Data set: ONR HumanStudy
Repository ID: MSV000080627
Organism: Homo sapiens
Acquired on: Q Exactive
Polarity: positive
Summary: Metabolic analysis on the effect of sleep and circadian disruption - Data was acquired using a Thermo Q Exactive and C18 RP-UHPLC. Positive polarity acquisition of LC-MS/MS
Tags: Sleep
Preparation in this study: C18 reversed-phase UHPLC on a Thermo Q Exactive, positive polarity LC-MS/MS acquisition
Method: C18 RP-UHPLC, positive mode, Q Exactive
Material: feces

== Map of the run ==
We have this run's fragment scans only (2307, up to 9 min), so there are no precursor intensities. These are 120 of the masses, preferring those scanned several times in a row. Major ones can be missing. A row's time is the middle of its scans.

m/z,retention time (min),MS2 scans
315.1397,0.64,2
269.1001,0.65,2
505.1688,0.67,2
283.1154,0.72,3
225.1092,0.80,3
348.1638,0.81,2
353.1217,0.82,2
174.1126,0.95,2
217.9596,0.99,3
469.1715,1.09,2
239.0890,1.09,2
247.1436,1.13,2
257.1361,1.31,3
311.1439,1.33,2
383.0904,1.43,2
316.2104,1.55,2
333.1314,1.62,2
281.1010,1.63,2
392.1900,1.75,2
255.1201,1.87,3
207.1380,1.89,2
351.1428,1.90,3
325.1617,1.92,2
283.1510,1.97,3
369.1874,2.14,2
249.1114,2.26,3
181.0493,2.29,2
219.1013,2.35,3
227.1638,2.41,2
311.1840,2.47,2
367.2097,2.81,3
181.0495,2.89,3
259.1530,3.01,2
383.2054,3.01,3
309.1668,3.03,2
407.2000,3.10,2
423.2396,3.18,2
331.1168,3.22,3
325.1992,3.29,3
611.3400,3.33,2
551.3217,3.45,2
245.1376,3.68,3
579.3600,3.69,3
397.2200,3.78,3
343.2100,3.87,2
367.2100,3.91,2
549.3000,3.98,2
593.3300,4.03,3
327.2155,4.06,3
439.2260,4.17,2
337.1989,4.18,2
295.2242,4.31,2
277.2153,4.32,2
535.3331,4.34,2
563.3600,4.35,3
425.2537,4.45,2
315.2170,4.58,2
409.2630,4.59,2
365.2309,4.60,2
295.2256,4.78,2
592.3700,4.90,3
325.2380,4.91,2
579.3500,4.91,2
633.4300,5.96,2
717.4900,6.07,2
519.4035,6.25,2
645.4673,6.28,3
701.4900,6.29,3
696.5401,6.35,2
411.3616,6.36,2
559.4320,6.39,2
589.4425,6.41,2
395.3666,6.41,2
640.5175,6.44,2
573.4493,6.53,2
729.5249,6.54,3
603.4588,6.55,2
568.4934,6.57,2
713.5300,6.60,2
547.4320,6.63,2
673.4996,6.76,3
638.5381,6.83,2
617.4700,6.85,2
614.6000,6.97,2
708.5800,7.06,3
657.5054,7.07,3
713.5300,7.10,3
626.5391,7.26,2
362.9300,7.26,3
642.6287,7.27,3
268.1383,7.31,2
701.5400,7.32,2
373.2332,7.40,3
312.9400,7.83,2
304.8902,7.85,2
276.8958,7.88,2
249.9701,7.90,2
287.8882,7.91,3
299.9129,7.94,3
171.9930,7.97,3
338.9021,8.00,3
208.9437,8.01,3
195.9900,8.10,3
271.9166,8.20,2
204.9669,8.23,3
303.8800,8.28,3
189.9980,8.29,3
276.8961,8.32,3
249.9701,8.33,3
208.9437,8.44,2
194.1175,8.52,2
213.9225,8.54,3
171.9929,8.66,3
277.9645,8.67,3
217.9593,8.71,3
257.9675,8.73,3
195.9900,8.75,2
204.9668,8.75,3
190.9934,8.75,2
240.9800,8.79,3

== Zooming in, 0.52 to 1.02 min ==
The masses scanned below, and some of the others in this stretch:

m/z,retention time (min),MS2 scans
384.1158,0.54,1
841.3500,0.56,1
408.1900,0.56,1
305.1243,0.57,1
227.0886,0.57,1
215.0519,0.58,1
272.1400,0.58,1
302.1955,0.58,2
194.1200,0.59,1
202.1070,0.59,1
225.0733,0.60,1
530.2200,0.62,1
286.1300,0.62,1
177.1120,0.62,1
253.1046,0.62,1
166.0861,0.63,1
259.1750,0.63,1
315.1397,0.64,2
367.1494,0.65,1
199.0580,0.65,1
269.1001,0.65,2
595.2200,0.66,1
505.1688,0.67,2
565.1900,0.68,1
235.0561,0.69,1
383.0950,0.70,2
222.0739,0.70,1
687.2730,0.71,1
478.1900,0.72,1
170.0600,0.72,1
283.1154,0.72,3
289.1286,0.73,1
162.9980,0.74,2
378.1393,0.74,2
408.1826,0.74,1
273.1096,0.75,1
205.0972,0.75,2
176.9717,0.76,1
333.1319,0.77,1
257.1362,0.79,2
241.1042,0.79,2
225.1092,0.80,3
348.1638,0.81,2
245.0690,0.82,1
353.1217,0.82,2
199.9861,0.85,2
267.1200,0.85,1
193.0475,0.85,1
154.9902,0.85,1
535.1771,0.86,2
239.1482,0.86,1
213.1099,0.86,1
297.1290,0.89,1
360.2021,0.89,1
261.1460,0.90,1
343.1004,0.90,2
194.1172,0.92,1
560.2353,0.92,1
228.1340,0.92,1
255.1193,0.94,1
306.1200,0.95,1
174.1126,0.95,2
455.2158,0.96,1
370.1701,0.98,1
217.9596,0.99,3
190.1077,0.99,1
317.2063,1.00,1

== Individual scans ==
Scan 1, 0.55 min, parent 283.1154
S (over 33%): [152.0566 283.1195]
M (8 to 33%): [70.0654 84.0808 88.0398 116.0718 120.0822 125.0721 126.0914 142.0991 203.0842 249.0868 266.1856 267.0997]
Fragments with one fitting formula: 125.0721 C6H9N2O+, 116.0718 C5H10NO2+, 88.0398 C3H6NO2+, 84.0808 C5H10N+, 70.0654 C4H8N+.

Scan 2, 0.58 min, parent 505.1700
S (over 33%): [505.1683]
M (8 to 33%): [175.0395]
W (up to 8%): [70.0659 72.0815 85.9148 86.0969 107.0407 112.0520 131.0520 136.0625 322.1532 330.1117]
Fragments with one fitting formula: 86.0969 C5H12N+, 72.0815 C4H10N+, 70.0659 C4H8N+.

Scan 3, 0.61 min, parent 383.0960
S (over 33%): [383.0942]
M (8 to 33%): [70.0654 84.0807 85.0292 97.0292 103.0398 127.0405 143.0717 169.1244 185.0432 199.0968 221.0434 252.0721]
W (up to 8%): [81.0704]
Losses from the precursor: C6H10O5 to 221.0434. Fragments with one fitting formula: 97.0292 C5H5O2+, 85.0292 C4H5O2+, 84.0807 C5H10N+, 81.0704 C6H9+, 70.0654 C4H8N+. Candidate ion formulas, none certain: C11H20N4O9P+ 0.20.

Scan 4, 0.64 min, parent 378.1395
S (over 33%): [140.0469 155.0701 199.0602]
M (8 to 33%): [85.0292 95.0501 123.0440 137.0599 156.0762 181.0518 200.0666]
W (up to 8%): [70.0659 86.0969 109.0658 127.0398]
Glucosyringic acid, COc1cc(C(=O)O)cc(OC)c1OC1OC(CO)C(O)C(O)C1O or a close isomer (C15H20O10, [M+NH4]+). (p = 0.91). Class: Tannins.
Ranked candidates for C15H20O10 [M+NH4]+:
- Glucosyringic acid, COc1cc(C(=O)O)cc(OC)c1OC1OC(CO)C(O)C(O)C1O 39%
- Benzoic acid + 1O, 2MeO, O-Hex, COc1cc(C(=O)OC2OC(CO)C(O)C(O)C2O)cc(OC)c1O 12%
- other 49%
Assigned peaks:
- 85.0292 C4H5O2+
- 95.0501 C6H7O+
- 123.0440 C7H7O2+
- 137.0599 C8H9O2+
- 155.0701 C8H11O3+
- 199.0602 C9H11O5+

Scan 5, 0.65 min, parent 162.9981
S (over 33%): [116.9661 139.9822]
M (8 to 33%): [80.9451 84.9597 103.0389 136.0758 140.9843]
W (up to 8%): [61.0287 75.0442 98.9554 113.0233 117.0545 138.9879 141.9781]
Likely inorganic or metal-containing ion. (p = 0.80)

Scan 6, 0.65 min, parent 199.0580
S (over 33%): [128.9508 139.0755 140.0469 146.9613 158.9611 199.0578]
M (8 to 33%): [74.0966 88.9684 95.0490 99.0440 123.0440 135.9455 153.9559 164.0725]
No annotation.

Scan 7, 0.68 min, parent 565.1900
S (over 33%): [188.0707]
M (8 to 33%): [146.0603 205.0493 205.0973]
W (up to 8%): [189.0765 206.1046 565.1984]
Candidate ion formulas, none certain: C22H33N2O15+ 0.09.

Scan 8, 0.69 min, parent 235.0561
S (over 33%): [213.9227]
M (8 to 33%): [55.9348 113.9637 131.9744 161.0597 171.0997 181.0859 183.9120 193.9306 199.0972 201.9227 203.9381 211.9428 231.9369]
Likely inorganic or metal-containing ion. This scan alone may not settle the call. (p = 0.78)

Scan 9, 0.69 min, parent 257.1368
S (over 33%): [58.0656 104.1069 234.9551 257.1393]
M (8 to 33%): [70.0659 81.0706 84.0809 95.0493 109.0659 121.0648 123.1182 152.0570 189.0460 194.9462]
Fragments with one fitting formula: 104.1069 C5H14NO+, 84.0809 C5H10N+, 81.0706 C6H9+, 70.0659 C4H8N+, 58.0656 C3H8N+.

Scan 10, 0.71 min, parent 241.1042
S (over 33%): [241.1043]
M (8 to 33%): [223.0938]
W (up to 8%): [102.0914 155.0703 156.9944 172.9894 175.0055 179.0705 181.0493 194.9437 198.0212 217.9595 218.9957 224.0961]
Tentative composition C10H18NaO5+.

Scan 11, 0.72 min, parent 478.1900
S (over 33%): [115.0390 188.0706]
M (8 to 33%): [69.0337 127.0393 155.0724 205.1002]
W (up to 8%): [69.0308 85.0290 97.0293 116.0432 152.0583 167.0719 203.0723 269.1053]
Fragments with one fitting formula: 115.0390 C5H7O3+, 85.0290 C4H5O2+.

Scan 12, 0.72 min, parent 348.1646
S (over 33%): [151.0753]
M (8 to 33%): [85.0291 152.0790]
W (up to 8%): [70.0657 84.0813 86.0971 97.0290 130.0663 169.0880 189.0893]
Ion formula C15H26NO8+; adduct and structure open. (p = 1.00). Class: Organooxygen compounds.
Assigned peaks:
- 85.0291 C4H5O2+
- 97.0290 C5H5O2+
- 151.0753 C9H11O2+
- 189.0893 C12H13O2+

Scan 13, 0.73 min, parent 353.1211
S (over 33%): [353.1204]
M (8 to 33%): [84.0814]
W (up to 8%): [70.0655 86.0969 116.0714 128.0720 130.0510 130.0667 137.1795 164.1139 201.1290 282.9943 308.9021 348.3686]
Fragments with one fitting formula: 116.0714 C5H10NO2+, 86.0969 C5H12N+, 84.0814 C5H10N+, 70.0655 C4H8N+.

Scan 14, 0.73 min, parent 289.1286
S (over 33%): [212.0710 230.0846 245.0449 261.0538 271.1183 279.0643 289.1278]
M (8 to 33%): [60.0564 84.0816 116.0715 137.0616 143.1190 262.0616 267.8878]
Losses from the precursor: H2O to 271.1183. Fragments with one fitting formula: 143.1190 C7H15N2O+, 116.0715 C5H10NO2+, 84.0816 C5H10N+.

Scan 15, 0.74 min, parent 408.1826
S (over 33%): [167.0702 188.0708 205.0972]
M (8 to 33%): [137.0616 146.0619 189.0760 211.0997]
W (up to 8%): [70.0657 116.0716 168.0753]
Ion formula C17H30NO10+; adduct and structure open. This scan alone may not settle the call. (p = 0.93).
Assigned peaks:
- 167.0702 C9H11O3+
- 188.0708 C11H10NO2+

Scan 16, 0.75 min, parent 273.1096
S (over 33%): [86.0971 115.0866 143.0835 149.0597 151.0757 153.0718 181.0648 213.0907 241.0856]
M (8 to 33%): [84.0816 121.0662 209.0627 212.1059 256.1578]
Fragments with one fitting formula: 115.0866 C5H11N2O+, 86.0971 C5H12N+, 84.0816 C5H10N+.

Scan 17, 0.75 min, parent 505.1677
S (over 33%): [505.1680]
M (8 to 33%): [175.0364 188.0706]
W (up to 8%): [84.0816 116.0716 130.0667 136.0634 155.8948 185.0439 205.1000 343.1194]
C23H30NaO11+; most likely C23H30O11 as [M+Na]+. No structure assigned. This scan alone may not settle the call. (p = 0.82).
Ranked candidates for C23H30O11 [M+Na]+:
- COc1cc(C(CO)C(O)c2ccc(OC3OC(CO)C(O)C(O)C3O)c(OC)c2)ccc1O 12%
- other 88%
Assigned peaks:
- 175.0364 C8H8NaO3+
- 185.0439 C8H9O5+
- 343.1194 C19H19O6+
- 505.1680 C23H30NaO11+ precursor

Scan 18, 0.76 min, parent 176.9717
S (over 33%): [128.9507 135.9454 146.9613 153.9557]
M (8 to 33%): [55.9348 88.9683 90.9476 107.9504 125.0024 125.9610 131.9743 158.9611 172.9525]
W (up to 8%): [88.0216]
Likely inorganic or metal-containing ion. (p = 0.80)

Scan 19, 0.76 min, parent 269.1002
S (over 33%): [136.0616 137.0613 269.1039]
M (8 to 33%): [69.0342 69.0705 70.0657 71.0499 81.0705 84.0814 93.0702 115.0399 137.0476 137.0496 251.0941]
Fragments with one fitting formula: 93.0702 C7H9+, 84.0814 C5H10N+, 81.0705 C6H9+, 71.0499 C4H7O+, 70.0657 C4H8N+, 69.0705 C5H9+, 69.0342 C4H5O+.

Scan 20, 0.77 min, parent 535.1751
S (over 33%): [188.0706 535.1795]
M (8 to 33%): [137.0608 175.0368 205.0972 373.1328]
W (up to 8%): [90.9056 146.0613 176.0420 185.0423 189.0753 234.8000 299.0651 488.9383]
C24H32NaO12+; most likely C24H32O12 as [M+Na]+. No structure assigned. This scan alone may not settle the call. (p = 0.71).
Assigned peaks:
- 137.0608 C8H9O2+
- 175.0368 C8H8NaO3+
- 185.0423 C6H10NaO5+
- 373.1328 C13H25O12+
- 535.1795 C24H32NaO12+ precursor

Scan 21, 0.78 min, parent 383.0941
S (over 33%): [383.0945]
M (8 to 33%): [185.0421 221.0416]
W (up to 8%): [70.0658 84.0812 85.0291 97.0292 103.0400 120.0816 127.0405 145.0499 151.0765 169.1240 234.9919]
Comes out with scan 4, and the two masses fit one molecule, C15H20O10, as [M+NH4]+ there and [M+Na]+ here. Going by this scan only: Losses from the precursor: C6H10O5 to 221.0416. Fragments with one fitting formula: 151.0765 C9H11O2+, 120.0816 C8H10N+, 97.0292 C5H5O2+, 85.0291 C4H5O2+, 84.0812 C5H10N+, 70.0658 C4H8N+.

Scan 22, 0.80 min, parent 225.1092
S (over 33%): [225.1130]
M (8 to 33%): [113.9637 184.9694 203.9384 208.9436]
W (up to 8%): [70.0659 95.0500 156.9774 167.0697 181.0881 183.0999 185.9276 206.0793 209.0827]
Losses from the precursor: C2H2O to 183.0999.

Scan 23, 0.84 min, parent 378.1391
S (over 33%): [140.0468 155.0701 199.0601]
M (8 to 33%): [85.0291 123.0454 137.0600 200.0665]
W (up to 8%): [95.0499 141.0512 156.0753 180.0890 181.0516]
Glucosyringic acid, COc1cc(C(=O)O)cc(OC)c1OC1OC(CO)C(O)C(O)C1O or a close isomer (C15H20O10, [M+NH4]+). (p = 0.94). Class: Tannins.
Ranked candidates for C15H20O10 [M+NH4]+:
- Glucosyringic acid, COc1cc(C(=O)O)cc(OC)c1OC1OC(CO)C(O)C(O)C1O 40%
- Benzoic acid + 1O, 2MeO, O-Hex, COc1cc(C(=O)OC2OC(CO)C(O)C(O)C2O)cc(OC)c1O 12%
- other 48%
Assigned peaks:
- 85.0291 C4H5O2+
- 137.0600 C8H9O2+
- 155.0701 C8H11O3+
- 199.0601 C9H11O5+

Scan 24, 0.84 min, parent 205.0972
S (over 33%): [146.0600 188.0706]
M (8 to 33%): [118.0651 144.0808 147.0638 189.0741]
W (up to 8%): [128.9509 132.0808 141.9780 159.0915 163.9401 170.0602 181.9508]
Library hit: Tryptophan; C11H12N2O2; [M+H]+; NC(Cc1c[nH]c2ccccc12)C(=O)O. The spectrum does not separate it from O=C(O)CNCc1c[nH]c2ccccc12. Belongs to Indoles and derivatives.
Assigned peaks:
- 118.0651 C8H8N+ (C3H5NO2 lost)
- 132.0808 C9H10N+ (C2H3NO2 lost)
- 144.0808 C10H10N+ (CH3NO2 lost)
- 146.0600 C9H8NO+ (C2H5NO lost)
- 159.0915 C10H11N2+ (CH2O2 lost)
- 170.0602 C11H8NO+ (H2O + NH3 lost)
- 188.0706 C11H10NO2+ (NH3 lost)

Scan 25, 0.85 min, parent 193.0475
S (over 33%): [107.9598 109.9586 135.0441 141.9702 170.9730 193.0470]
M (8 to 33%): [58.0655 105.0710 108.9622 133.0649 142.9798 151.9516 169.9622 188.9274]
Ion formula C8H10NaO4+; adduct and structure open. Another ion of the same compound would help confirm this. Some main peaks are unassigned, so the spectrum may be mixed.

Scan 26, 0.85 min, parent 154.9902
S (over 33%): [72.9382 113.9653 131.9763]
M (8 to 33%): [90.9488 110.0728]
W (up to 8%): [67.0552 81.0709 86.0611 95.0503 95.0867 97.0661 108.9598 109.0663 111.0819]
Likely inorganic or metal-containing ion. (p = 0.80)

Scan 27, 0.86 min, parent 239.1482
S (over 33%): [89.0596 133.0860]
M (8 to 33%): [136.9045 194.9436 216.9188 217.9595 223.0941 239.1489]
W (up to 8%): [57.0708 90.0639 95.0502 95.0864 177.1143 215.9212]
C10H23O6+; most likely C10H22O6 as [M+H]+. No structure assigned. (p = 0.93).
Ranked candidates for C10H22O6 [M+H]+:
- pentaethylene glycol, OCCOCCOCCOCCOCCO 45%
- other 55%
Assigned peaks:
- 57.0708 C4H9+
- 89.0596 C4H9O2+
- 95.0502 C6H7O+
- 95.0864 C7H11+
- 133.0860 C6H13O3+
- 239.1489 C10H23O6+ precursor

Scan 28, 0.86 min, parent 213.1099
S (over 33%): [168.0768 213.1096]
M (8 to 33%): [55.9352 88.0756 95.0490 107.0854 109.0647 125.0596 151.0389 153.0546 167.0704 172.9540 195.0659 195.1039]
Fragments with one fitting formula: 88.0756 C4H10NO+.

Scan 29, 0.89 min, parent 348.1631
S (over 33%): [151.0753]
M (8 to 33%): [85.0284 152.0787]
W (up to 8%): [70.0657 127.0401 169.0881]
[M+NH4]+ of C15H22O8; probably COc1cc(CCO)ccc1OC1OC(CO)C(O)C(O)C1O or a near isomer. (p = 0.72). Class: Organooxygen compounds. This scan alone may not settle the call.
Ranked candidates for C15H22O8 [M+NH4]+:
- COc1cc(CCO)ccc1OC1OC(CO)C(O)C(O)C1O 10%
- COc1cc(CCOC2OC(CO)C(O)C(O)C2O)ccc1O 6%
- other 84%
Assigned peaks:
- 85.0284 C4H5O2+
- 127.0401 C6H7O3+
- 151.0753 C9H11O2+

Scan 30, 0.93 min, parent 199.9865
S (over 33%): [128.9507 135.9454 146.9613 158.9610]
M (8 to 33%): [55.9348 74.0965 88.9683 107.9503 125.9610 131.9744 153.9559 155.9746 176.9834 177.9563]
Likely inorganic or metal-containing ion. (p = 0.80)

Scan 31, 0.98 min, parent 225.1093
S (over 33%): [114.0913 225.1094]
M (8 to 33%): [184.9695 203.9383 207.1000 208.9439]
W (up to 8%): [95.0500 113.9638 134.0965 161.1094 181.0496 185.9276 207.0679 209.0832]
Tentative composition C10H18NaO4+. This scan alone may not settle the call.

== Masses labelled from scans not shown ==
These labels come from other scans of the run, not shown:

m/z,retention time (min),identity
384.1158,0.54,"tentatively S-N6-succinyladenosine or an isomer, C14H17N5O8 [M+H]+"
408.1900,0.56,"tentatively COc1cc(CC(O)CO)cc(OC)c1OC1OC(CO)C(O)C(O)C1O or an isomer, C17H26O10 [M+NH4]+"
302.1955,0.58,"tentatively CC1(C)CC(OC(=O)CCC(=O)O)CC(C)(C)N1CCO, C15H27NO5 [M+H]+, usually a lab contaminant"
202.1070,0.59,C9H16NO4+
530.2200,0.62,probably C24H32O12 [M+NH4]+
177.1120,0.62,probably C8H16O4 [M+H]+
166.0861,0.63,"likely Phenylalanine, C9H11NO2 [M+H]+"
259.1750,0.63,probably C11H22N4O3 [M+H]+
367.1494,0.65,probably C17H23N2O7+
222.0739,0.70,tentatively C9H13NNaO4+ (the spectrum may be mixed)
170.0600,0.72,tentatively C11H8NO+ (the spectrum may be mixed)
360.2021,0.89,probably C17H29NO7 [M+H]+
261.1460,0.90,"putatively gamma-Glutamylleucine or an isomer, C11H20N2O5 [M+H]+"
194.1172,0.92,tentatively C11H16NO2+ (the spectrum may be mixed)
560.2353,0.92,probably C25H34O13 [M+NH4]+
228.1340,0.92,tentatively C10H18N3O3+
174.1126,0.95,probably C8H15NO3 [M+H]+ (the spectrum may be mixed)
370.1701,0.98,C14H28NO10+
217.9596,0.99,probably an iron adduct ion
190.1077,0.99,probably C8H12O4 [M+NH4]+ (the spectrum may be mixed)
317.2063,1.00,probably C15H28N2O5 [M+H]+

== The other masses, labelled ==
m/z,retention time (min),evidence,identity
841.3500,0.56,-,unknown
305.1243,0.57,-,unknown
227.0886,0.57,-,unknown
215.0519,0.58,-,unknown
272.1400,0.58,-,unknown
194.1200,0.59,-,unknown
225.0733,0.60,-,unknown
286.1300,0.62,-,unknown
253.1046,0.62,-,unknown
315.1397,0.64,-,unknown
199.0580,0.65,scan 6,unknown
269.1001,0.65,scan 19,unknown
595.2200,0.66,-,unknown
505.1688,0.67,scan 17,probably C23H30O11 [M+Na]+
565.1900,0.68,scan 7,unknown
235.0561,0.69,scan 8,probably an inorganic or metal-containing ion
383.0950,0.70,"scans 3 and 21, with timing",probably [M+Na]+ of the molecule that gives 378.1393 (Glucosyringic acid or an isomer)
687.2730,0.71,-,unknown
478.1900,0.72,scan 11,unknown
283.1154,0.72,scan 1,unknown
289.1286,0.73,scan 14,unknown
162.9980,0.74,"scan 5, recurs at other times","probably an inorganic or metal-containing ion (perhaps background, or a peak's tail)"
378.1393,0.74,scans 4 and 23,"Glucosyringic acid or an isomer, C15H20O10 [M+NH4]+"
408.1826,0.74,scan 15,probably C17H30NO10+
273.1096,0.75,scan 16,unknown
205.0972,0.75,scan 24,"putatively Tryptophan or an isomer, C11H12N2O2 [M+H]+"
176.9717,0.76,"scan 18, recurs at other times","probably an inorganic or metal-containing ion (perhaps background, or a peak's tail)"
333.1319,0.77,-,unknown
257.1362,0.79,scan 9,unknown
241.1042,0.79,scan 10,tentatively C10H18NaO5+
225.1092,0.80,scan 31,tentatively C10H18NaO4+
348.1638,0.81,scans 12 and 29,"likely COc1cc(CCO)ccc1OC1OC(CO)C(O)C(O)C1O or an isomer, C15H22O8 [M+NH4]+"
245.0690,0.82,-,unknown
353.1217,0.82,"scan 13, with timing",probably [M+Na]+ of the molecule that gives 348.1638 (likely COc1cc(CCO)ccc1OC1OC(CO)C(O)C(O)C1O or an isomer)
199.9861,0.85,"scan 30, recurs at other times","probably an inorganic or metal-containing ion (perhaps background, or a peak's tail)"
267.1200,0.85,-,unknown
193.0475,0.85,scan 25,probably C8H10NaO4+ (the spectrum may be mixed)
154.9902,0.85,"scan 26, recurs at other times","probably an inorganic or metal-containing ion (perhaps background, or a peak's tail)"
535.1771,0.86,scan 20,probably C24H32O12 [M+Na]+
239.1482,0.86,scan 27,probably C10H22O6 [M+H]+
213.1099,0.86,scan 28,unknown
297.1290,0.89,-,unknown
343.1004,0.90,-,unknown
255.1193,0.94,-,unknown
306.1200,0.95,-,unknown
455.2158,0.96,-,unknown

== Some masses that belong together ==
- At 0.74 min, 2 masses probably come from one molecule, Glucosyringic acid or an isomer (C15H20O10): 378.1393 [M+NH4]+ and 383.0950 [M+Na]+.
- At 0.81 min, 2 masses probably come from one molecule, likely COc1cc(CCO)ccc1OC1OC(CO)C(O)C(O)C1O or an isomer (C15H22O8): 348.1638 [M+NH4]+ and 353.1217 [M+Na]+.